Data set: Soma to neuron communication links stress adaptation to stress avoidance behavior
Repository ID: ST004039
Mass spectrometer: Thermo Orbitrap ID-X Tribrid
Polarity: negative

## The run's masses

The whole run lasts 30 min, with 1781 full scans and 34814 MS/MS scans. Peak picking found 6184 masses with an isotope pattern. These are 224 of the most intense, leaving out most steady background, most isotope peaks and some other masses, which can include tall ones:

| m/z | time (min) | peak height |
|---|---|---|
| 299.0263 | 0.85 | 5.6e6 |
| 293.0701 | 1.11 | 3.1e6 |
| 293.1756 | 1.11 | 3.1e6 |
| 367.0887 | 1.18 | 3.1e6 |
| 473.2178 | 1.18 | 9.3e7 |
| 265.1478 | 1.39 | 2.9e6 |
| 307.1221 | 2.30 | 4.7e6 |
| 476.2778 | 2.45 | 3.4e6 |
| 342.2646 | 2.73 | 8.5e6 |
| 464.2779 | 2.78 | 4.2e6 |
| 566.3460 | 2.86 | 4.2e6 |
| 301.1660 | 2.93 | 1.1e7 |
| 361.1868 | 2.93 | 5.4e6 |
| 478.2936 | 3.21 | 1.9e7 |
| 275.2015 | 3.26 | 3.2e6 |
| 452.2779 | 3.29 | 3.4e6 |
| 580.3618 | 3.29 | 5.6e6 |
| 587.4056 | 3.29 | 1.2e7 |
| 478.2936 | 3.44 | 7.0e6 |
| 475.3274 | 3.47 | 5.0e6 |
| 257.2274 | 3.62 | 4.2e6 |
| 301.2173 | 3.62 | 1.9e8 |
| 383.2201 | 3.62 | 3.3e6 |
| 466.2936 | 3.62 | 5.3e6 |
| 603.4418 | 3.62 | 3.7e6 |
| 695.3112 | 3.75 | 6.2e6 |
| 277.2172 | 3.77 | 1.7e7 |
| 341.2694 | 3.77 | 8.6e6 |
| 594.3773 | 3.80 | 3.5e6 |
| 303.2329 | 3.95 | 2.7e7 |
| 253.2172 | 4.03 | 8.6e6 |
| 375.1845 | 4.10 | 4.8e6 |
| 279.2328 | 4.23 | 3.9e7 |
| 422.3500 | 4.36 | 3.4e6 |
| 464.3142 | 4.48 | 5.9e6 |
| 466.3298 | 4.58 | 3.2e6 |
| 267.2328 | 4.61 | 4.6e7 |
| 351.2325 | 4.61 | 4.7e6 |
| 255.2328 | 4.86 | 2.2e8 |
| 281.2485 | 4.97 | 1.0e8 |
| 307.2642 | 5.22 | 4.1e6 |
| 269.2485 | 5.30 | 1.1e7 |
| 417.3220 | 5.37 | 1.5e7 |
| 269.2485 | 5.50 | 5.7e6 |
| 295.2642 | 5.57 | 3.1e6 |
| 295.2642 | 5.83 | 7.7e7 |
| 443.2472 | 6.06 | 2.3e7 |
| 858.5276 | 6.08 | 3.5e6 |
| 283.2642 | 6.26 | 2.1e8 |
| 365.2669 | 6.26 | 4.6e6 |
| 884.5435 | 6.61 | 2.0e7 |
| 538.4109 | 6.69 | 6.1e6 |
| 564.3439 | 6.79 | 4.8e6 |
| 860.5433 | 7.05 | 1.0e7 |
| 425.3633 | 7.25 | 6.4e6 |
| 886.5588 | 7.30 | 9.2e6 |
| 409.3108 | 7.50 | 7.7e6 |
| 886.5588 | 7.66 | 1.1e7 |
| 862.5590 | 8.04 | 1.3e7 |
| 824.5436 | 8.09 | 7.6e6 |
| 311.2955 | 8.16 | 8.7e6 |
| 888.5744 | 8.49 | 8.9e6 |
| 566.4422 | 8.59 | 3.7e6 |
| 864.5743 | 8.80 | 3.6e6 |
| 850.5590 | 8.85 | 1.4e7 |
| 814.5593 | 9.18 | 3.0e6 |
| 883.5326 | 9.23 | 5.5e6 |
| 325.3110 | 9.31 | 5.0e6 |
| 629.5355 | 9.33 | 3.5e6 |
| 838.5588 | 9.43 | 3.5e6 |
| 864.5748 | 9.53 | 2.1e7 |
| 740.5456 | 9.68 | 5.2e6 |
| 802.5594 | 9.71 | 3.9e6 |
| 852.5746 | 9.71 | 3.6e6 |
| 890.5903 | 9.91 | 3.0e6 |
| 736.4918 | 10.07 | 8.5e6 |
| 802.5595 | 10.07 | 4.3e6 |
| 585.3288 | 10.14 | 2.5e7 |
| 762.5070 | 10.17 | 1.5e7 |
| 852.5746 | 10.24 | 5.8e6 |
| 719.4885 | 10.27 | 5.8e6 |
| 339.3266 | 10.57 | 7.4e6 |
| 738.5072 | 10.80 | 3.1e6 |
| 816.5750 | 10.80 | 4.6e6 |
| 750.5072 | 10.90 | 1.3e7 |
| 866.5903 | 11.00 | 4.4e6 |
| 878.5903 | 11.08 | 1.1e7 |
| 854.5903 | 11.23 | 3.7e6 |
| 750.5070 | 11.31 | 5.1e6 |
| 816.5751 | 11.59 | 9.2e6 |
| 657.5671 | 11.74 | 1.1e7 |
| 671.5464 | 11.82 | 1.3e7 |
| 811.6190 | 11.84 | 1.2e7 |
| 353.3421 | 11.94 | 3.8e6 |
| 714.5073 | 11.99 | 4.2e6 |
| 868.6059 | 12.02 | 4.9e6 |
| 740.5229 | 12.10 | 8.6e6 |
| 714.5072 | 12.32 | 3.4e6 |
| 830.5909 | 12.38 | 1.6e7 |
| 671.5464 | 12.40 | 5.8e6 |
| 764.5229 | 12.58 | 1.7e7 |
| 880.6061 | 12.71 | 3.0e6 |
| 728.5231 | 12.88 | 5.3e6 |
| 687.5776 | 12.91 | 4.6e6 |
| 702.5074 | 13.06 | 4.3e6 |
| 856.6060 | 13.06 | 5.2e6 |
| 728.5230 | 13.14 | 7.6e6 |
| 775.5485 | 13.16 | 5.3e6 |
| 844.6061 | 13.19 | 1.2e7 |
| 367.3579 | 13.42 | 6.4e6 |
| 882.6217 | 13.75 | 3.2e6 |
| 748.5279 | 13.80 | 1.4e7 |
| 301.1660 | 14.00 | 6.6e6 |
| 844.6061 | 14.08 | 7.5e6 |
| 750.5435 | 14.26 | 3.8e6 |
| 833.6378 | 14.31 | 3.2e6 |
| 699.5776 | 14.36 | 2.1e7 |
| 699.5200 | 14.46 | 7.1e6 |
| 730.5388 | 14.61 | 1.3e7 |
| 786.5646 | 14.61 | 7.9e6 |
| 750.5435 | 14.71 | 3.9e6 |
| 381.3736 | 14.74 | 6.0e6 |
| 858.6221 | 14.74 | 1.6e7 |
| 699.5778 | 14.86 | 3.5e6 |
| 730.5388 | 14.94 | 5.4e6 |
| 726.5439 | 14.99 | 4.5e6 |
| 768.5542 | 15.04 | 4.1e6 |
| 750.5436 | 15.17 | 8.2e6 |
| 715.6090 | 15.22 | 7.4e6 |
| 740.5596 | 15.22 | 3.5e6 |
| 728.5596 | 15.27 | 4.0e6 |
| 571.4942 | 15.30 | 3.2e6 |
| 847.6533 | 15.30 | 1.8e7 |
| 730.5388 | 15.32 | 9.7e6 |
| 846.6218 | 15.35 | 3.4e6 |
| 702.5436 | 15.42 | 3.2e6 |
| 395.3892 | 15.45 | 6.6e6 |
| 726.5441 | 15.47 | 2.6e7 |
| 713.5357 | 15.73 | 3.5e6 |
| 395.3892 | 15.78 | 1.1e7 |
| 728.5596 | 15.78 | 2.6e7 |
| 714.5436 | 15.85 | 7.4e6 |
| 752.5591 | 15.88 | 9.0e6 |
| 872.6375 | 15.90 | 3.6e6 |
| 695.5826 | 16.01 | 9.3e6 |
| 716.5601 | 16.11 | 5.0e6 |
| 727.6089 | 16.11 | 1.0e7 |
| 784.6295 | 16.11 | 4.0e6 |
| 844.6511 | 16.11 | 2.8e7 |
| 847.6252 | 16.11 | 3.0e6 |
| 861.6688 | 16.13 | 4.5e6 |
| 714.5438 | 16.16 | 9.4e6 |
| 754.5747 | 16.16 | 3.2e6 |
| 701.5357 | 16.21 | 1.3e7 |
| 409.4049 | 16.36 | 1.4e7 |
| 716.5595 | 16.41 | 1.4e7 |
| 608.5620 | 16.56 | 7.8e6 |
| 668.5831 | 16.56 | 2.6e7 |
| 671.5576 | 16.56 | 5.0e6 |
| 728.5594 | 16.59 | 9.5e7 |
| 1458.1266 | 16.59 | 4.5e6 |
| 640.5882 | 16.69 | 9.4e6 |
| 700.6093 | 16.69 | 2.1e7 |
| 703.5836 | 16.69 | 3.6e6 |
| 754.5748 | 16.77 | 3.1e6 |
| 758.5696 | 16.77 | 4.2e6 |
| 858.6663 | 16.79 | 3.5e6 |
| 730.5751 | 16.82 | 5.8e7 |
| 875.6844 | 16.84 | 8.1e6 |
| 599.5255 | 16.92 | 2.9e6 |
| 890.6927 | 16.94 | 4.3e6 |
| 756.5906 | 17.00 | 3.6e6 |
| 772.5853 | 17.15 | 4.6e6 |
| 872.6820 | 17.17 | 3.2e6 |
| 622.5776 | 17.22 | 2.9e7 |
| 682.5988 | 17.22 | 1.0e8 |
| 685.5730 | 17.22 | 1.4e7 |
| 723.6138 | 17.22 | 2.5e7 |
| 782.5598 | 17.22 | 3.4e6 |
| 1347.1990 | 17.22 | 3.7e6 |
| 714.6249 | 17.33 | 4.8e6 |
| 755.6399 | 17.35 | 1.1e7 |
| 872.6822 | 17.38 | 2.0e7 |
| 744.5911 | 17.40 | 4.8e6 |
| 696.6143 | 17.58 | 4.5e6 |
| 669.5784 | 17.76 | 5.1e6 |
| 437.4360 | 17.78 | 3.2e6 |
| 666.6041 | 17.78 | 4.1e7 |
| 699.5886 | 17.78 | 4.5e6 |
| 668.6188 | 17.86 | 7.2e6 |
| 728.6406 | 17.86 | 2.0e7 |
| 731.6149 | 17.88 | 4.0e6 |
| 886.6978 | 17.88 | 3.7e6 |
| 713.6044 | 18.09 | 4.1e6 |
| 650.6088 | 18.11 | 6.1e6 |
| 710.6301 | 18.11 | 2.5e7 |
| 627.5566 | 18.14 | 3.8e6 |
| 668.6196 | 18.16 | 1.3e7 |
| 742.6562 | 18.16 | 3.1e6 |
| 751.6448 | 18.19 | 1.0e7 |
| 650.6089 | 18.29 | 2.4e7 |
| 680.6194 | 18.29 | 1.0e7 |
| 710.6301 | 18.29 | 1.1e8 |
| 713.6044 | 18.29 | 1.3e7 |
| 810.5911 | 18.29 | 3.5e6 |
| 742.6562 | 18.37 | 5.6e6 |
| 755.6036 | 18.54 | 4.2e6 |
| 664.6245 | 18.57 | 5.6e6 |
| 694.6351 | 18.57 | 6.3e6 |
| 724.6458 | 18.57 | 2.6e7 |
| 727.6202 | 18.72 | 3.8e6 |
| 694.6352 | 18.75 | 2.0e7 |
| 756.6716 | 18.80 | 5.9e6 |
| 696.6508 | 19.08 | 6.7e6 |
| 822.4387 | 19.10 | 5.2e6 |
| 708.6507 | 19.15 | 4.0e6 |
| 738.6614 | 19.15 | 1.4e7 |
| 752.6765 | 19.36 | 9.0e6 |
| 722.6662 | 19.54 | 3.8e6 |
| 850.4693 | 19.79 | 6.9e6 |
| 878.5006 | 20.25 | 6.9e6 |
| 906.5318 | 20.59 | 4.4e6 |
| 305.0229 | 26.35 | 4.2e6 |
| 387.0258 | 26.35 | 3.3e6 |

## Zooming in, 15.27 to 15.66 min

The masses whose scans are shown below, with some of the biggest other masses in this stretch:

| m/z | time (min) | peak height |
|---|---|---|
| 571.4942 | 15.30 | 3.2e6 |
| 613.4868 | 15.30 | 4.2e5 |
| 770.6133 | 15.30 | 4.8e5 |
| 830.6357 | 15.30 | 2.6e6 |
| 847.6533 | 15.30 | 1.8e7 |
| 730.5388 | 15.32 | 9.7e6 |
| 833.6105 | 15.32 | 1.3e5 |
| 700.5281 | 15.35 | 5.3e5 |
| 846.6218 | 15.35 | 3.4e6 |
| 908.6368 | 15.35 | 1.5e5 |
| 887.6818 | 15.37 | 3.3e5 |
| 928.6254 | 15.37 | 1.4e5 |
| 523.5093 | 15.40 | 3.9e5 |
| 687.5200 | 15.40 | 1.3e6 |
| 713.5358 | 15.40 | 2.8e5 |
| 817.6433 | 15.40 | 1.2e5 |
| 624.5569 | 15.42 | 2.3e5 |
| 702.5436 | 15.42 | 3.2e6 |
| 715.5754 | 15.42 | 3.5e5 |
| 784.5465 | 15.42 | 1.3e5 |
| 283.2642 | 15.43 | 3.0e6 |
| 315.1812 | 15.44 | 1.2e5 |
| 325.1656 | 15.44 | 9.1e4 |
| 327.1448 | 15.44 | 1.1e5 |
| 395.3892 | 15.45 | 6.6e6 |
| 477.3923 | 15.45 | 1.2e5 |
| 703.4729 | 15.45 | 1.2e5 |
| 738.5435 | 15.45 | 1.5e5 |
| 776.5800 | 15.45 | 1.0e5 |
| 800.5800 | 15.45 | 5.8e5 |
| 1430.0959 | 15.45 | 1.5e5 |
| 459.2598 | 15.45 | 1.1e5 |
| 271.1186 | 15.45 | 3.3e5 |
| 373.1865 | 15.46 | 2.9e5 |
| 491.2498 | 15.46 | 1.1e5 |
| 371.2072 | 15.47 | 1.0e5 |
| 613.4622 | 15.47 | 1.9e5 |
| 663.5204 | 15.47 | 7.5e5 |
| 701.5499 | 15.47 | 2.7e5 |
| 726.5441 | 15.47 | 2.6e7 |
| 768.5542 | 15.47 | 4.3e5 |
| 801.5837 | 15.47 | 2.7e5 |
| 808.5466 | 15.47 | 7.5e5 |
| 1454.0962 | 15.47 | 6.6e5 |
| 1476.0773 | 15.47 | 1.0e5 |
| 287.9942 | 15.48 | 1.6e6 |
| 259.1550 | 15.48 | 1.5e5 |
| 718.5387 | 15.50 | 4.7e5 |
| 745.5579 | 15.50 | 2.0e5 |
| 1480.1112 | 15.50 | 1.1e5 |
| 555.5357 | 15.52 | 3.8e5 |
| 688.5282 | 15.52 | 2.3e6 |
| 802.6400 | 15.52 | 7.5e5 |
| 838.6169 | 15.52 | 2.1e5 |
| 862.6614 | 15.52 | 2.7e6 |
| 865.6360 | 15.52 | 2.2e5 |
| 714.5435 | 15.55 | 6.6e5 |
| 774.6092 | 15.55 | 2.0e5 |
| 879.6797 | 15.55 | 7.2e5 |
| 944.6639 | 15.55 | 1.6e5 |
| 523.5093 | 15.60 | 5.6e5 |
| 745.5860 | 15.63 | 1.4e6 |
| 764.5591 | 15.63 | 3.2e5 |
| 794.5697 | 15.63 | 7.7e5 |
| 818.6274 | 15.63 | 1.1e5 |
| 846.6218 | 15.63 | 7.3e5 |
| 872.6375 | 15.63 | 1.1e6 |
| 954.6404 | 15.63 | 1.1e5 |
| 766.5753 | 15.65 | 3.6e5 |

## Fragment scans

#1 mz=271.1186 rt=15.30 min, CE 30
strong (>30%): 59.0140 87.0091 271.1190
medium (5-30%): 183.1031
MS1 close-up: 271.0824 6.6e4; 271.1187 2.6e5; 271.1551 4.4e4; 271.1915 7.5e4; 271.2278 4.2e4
Composition C13H19O6-; not identified further.
Peak assignments: m/z 271.1190 C13H19O6- precursor; m/z 183.1031 C10H15O3- (C3H4O3 lost); m/z 87.0091 C3H3O3-; m/z 59.0140 C2H3O2-

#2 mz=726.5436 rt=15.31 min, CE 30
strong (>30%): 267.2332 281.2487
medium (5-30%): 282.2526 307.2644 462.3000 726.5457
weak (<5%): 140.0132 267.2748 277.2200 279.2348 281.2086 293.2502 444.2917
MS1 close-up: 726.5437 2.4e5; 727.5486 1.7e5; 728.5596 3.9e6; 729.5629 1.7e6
[M-H]- of PE O-36:3, C41H78NO7P.
Peak assignments: m/z 726.5457 C41H77NO7P- precursor; m/z 462.3000 C23H45NO6P-; m/z 307.2644 C20H35O2-; m/z 281.2487 C18H33O2-; m/z 267.2332 C17H31O2-

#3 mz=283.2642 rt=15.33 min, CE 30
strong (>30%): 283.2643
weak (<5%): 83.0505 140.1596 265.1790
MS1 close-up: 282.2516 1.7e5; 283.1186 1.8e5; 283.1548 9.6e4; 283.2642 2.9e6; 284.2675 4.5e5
Ion formula probably C18H35O2-. Possibly formed in the source.

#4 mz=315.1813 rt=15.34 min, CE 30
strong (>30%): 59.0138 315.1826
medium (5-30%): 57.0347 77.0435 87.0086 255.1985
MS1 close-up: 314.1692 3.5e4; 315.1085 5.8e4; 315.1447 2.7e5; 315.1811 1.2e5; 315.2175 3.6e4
Composition C16H27O6-; not identified further.
Peak assignments: m/z 315.1826 C16H27O6- precursor; m/z 87.0086 C3H3O3-; m/z 59.0138 C2H3O2-; m/z 57.0347 C3H5O-

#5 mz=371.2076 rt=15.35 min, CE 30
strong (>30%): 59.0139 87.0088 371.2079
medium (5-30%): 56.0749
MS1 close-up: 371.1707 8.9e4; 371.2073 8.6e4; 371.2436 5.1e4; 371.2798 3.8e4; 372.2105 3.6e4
Composition C19H31O7-; not identified further. A better scan would help confirm this. The spectrum may be mixed.
Peak assignments: m/z 371.2079 C19H31O7- precursor; m/z 87.0088 C3H3O3-; m/z 59.0139 C2H3O2-

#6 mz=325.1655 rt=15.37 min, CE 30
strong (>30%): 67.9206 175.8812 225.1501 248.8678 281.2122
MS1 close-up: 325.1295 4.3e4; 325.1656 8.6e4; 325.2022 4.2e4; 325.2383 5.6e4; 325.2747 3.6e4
Ion formula probably C17H25O6-. This ion alone may not settle the call. The spectrum may be mixed.

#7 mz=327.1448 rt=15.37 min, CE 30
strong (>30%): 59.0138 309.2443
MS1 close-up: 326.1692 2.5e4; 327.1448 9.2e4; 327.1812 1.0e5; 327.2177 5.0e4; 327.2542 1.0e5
Ion formula probably C16H23O7-. A better scan would help confirm this. The spectrum may be mixed.
Peak assignments: m/z 59.0138 C2H3O2-

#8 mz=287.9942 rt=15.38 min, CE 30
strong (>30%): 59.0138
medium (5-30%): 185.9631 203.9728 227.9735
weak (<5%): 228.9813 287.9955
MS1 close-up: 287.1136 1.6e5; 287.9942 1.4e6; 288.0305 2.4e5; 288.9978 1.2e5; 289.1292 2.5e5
Mass differences fit C2H4O2 to 227.9735. Formula candidates: C8H8N3O5P2- 0.69; C6H11NO8PS- 0.23. Top candidate: [M-H]- of C8H9N3O5P2. Under C8H8N3O5P2-: assigned product ions: 227.9735 C6H4N3O3P2-, 203.9728 C4H4N3O3P2-, 59.0138 C2H3O2-.

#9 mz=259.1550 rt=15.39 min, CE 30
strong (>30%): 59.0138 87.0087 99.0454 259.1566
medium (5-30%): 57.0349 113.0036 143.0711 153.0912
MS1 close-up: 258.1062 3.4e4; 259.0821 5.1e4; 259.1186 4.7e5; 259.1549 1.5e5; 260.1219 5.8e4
Composition C13H23O5-; not identified further.
Peak assignments: m/z 259.1566 C13H23O5- precursor; m/z 153.0912 C9H13O2-; m/z 143.0711 C7H11O3-; m/z 99.0454 C5H7O2-; m/z 87.0087 C3H3O3-; m/z 59.0138 C2H3O2-; m/z 57.0349 C3H5O-

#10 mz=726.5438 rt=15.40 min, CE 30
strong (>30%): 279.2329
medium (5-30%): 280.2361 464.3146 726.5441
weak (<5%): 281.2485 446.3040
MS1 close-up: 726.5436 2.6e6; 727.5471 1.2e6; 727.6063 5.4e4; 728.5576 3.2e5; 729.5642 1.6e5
C41H77NO7P-; most likely C41H78NO7P as [M-H]-. No structure assigned. Likely class: Glycerophospholipids.
Peak assignments: m/z 726.5441 C41H77NO7P- precursor; m/z 464.3146 C23H47NO6P-; m/z 279.2329 C18H31O2-

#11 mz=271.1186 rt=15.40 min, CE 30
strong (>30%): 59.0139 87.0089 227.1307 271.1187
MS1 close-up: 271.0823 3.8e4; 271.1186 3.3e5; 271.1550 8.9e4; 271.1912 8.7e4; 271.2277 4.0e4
Composition C13H19O6-; not identified further.
Peak assignments: m/z 271.1187 C13H19O6- precursor; m/z 87.0089 C3H3O3-; m/z 59.0139 C2H3O2-

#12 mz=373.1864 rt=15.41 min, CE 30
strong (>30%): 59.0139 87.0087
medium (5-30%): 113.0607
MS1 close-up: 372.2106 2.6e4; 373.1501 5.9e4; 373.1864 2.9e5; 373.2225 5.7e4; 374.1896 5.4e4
Composition C18H29O8-; not identified further.
Peak assignments: m/z 113.0607 C6H9O2-; m/z 87.0087 C3H3O3-; m/z 59.0139 C2H3O2-

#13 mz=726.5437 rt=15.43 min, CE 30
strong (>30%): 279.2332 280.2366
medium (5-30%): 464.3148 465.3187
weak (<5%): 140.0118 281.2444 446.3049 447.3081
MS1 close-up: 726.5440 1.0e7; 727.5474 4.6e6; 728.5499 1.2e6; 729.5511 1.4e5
C41H77NO7P-; most likely C41H78NO7P as [M-H]-. No structure assigned. Likely class: Glycerophospholipids.
Peak assignments: m/z 464.3148 C23H47NO6P-; m/z 279.2332 C18H31O2-

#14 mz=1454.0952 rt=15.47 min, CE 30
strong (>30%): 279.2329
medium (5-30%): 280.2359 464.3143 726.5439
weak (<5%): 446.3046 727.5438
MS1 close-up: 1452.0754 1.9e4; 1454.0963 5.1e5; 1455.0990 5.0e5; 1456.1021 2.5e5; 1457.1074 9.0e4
Elutes with scan 2, and the two masses fit one molecule, C41H78NO7P, as [M-H]- there and [2M-H]- here. The ion is then C82H155N2O14P2-.
Peak assignments: m/z 464.3143 C23H47NO6P-; m/z 279.2329 C18H31O2-

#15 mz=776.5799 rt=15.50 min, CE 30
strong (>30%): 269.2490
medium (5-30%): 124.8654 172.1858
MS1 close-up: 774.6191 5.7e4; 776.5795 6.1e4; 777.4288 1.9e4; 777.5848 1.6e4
C42H83NO9P-; most likely C42H84NO9P as [M-H]-. No structure assigned. Likely class: Glycerophospholipids.
Peak assignments: m/z 269.2490 C17H33O2-

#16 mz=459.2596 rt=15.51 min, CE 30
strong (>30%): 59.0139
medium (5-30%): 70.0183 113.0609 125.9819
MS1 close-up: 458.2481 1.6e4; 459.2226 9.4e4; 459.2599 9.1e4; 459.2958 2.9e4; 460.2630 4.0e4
Ion formula probably C23H39O9-. A better scan would help confirm this. The spectrum may be mixed.
Peak assignments: m/z 113.0609 C6H9O2-; m/z 59.0139 C2H3O2-

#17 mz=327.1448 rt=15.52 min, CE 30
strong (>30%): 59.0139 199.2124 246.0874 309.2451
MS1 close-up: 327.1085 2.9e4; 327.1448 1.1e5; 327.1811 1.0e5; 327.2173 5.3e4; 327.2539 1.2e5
Ion formula probably C16H23O7-. A better scan would help confirm this. The spectrum may be mixed.

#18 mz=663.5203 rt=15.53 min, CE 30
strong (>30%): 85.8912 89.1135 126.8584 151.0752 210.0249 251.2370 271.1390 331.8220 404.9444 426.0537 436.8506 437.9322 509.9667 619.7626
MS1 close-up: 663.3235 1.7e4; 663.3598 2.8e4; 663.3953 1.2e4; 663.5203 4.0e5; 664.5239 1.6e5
Likely inorganic or metal-containing ion.

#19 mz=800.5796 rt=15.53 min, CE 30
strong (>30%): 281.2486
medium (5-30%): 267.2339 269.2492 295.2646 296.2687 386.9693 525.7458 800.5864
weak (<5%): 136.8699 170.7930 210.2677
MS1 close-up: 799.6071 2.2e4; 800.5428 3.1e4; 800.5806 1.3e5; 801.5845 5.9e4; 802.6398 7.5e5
Composition C44H83NO9P-; not identified further. Likely class: Glycerophospholipids. A better scan would help confirm this.
Peak assignments: m/z 800.5864 C44H83NO9P- precursor; m/z 295.2646 C19H35O2-; m/z 281.2486 C18H33O2-; m/z 269.2492 C17H33O2-; m/z 267.2339 C17H31O2-

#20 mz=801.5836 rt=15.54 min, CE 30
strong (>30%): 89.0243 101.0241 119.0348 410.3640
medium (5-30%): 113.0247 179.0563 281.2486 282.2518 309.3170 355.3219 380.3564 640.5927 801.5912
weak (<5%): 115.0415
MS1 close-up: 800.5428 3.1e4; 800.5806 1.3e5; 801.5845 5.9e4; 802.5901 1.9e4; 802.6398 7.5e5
Composition C44H83NO9P-; not identified further. Likely class: Glycerophospholipids. What was isolated is the M+1 isotope of that ion.

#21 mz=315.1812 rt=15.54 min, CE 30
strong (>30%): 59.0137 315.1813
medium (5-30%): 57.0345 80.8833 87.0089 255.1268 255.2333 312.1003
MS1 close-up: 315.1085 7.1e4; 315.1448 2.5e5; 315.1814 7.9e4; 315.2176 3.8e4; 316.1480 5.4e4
Ion formula probably C16H27O6-. The spectrum may be mixed.
Peak assignments: m/z 315.1813 C16H27O6- precursor; m/z 87.0089 C3H3O3-; m/z 59.0137 C2H3O2-; m/z 57.0345 C3H5O-

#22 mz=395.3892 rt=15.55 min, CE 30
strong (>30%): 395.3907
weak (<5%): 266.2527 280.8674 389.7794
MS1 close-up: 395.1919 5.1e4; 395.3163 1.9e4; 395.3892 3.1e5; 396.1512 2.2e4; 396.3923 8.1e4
Ion formula probably C26H51O2-. A better scan would help confirm this.

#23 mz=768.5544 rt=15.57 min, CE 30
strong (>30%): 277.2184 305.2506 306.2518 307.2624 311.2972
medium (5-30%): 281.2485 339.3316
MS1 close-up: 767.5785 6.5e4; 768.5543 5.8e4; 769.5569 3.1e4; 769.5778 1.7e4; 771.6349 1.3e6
Composition C43H79NO8P-; not identified further. A better scan would help confirm this.

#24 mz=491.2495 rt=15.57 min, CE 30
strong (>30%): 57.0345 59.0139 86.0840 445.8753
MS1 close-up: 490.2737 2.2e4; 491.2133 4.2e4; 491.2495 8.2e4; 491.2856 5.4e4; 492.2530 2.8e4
Ion formula probably C23H39O11-. This ion alone may not settle the call. The spectrum may be mixed.
Peak assignments: m/z 59.0139 C2H3O2-; m/z 57.0345 C3H5O-

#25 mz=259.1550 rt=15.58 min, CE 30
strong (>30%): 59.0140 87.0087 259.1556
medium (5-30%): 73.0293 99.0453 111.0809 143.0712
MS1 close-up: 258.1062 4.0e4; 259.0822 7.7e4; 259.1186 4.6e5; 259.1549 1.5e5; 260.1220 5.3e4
Composition C13H23O5-; not identified further.
Peak assignments: m/z 259.1556 C13H23O5- precursor; m/z 143.0712 C7H11O3-; m/z 111.0809 C7H11O-; m/z 99.0453 C5H7O2-; m/z 87.0087 C3H3O3-; m/z 73.0293 C3H5O2-; m/z 59.0140 C2H3O2-

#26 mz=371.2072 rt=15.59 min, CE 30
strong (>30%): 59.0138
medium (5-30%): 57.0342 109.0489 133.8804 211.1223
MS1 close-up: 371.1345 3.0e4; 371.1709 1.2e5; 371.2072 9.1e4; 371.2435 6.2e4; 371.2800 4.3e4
Composition C19H31O7-; not identified further.
Peak assignments: m/z 59.0138 C2H3O2-; m/z 57.0342 C3H5O-

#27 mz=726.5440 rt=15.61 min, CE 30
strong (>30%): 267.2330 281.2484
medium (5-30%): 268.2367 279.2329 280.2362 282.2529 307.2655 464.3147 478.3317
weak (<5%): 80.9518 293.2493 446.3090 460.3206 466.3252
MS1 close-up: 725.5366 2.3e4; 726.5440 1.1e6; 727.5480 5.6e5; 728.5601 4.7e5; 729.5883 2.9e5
Composition C41H77NO7P-; not identified further. Likely class: Glycerophospholipids.
Peak assignments: m/z 478.3317 C24H49NO6P-; m/z 464.3147 C23H47NO6P-; m/z 281.2484 C18H33O2-; m/z 279.2329 C18H31O2-; m/z 267.2330 C17H31O2-

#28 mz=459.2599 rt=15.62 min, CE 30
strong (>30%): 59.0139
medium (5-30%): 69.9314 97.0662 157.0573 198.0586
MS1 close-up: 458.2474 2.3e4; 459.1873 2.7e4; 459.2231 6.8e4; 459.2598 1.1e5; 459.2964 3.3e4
Ion formula probably C23H39O9-. A better scan would help confirm this. The spectrum may be mixed.
Peak assignments: m/z 97.0662 C6H9O-; m/z 59.0139 C2H3O2-

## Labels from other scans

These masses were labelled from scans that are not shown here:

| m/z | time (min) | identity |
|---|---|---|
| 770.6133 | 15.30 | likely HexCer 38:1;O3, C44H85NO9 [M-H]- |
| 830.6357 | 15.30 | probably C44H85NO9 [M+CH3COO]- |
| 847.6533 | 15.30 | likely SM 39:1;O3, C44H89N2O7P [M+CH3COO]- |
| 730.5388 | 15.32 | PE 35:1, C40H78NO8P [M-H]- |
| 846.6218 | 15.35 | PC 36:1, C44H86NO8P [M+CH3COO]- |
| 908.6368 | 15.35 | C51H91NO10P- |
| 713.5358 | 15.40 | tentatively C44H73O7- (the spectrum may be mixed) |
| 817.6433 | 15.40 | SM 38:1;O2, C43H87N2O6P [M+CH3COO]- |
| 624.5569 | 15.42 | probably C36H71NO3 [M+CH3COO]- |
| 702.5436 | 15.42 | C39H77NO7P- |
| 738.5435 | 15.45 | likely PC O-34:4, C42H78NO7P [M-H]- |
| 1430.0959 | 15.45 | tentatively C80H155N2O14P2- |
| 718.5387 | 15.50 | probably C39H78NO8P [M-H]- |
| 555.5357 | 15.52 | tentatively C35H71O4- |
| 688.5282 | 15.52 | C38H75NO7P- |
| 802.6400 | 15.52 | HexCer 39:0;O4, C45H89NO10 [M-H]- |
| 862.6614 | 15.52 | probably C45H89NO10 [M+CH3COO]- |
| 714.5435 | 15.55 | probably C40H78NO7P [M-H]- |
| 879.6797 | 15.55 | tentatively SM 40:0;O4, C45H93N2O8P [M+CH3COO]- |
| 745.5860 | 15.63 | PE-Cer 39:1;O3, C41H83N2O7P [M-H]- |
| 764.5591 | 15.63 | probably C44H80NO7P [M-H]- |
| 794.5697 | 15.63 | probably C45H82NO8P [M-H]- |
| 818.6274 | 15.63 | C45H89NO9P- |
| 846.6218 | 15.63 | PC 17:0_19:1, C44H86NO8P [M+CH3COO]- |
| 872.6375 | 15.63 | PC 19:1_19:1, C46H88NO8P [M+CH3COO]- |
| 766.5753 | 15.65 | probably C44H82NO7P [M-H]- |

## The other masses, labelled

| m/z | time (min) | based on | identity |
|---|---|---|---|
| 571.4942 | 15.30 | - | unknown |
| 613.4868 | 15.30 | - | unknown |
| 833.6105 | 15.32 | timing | probably [M+NO3]- of the molecule that gives 770.6133 (likely HexCer 38:1;O3) |
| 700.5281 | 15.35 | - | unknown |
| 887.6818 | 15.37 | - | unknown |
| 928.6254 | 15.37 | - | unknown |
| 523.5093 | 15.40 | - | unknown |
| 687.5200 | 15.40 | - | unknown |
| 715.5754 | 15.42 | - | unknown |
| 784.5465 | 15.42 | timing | probably [M+HCOO]- of the molecule that gives 738.5435 (likely PC O-34:4) |
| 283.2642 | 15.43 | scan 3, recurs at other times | tentatively C18H35O2- (perhaps background, or a peak's tail) |
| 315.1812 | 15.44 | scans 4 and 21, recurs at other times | C16H27O6- (perhaps background, or a peak's tail) |
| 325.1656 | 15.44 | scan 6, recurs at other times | tentatively C17H25O6- (the spectrum may be mixed) (perhaps background, or a peak's tail) |
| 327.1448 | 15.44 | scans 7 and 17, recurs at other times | tentatively C16H23O7- (the spectrum may be mixed) (perhaps background, or a peak's tail) |
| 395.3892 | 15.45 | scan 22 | tentatively C26H51O2- |
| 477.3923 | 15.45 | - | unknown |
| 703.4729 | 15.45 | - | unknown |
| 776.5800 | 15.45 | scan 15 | probably C42H84NO9P [M-H]- |
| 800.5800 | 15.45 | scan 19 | probably C44H83NO9P- |
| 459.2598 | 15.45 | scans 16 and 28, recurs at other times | tentatively C23H39O9- (the spectrum may be mixed) (perhaps background, or a peak's tail) |
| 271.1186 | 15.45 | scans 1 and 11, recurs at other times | C13H19O6- (perhaps background, or a peak's tail) |
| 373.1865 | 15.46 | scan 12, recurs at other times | C18H29O8- (perhaps background, or a peak's tail) |
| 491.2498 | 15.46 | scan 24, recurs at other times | tentatively C23H39O11- (the spectrum may be mixed) (perhaps background, or a peak's tail) |
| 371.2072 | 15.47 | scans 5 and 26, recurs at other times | probably C19H31O7- (the spectrum may be mixed) (perhaps background, or a peak's tail) |
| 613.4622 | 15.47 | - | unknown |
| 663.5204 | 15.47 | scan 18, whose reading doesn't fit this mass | unknown |
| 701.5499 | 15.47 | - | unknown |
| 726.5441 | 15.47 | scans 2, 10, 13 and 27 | PE O-36:3, C41H78NO7P [M-H]- |
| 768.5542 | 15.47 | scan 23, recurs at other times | probably C43H79NO8P- (perhaps background, or a peak's tail) |
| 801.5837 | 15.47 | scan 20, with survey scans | probably an isotope peak of 800.5800 |
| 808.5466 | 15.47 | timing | probably [M-H+CH3COONa]- of the molecule that gives 726.5441 (PE O-36:3) |
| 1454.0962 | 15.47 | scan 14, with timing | probably [2M-H]- of the molecule that gives 726.5441 (PE O-36:3) |
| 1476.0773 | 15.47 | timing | probably [2M+Na-2H]- of the molecule that gives 726.5441 (PE O-36:3) |
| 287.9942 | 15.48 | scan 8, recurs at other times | unknown (perhaps background, or a peak's tail) |
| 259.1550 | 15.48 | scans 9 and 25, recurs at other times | C13H23O5- (perhaps background, or a peak's tail) |
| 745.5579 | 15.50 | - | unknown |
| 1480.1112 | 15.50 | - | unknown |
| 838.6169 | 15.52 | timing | probably [M+Cl]- of the molecule that gives 802.6400 (HexCer 39:0;O4) |
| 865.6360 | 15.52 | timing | probably [M+NO3]- of the molecule that gives 802.6400 (HexCer 39:0;O4) |
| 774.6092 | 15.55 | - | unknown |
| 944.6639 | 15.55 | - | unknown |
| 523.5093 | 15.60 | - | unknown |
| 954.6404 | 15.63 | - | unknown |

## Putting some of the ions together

- At 15.30 min, 2 masses probably come from one molecule, likely HexCer 38:1;O3 (C44H85NO9): 770.6133 [M-H]- and 833.6105 [M+NO3]-.
- At 15.45 min, 2 masses probably come from one molecule, likely PC O-34:4 (C42H78NO7P): 738.5435 [M-H]- and 784.5465 [M+HCOO]-.
- At 15.47 min, 4 masses probably come from one molecule, PE O-36:3 (C41H78NO7P): 726.5441 [M-H]-, 808.5466 [M-H+CH3COONa]-, 1454.0962 [2M-H]- and 1476.0773 [2M+Na-2H]-.
- At 15.52 min, 3 masses probably come from one molecule, HexCer 39:0;O4 (C45H89NO10): 802.6400 [M-H]-, 838.6169 [M+Cl]- and 865.6360 [M+NO3]-.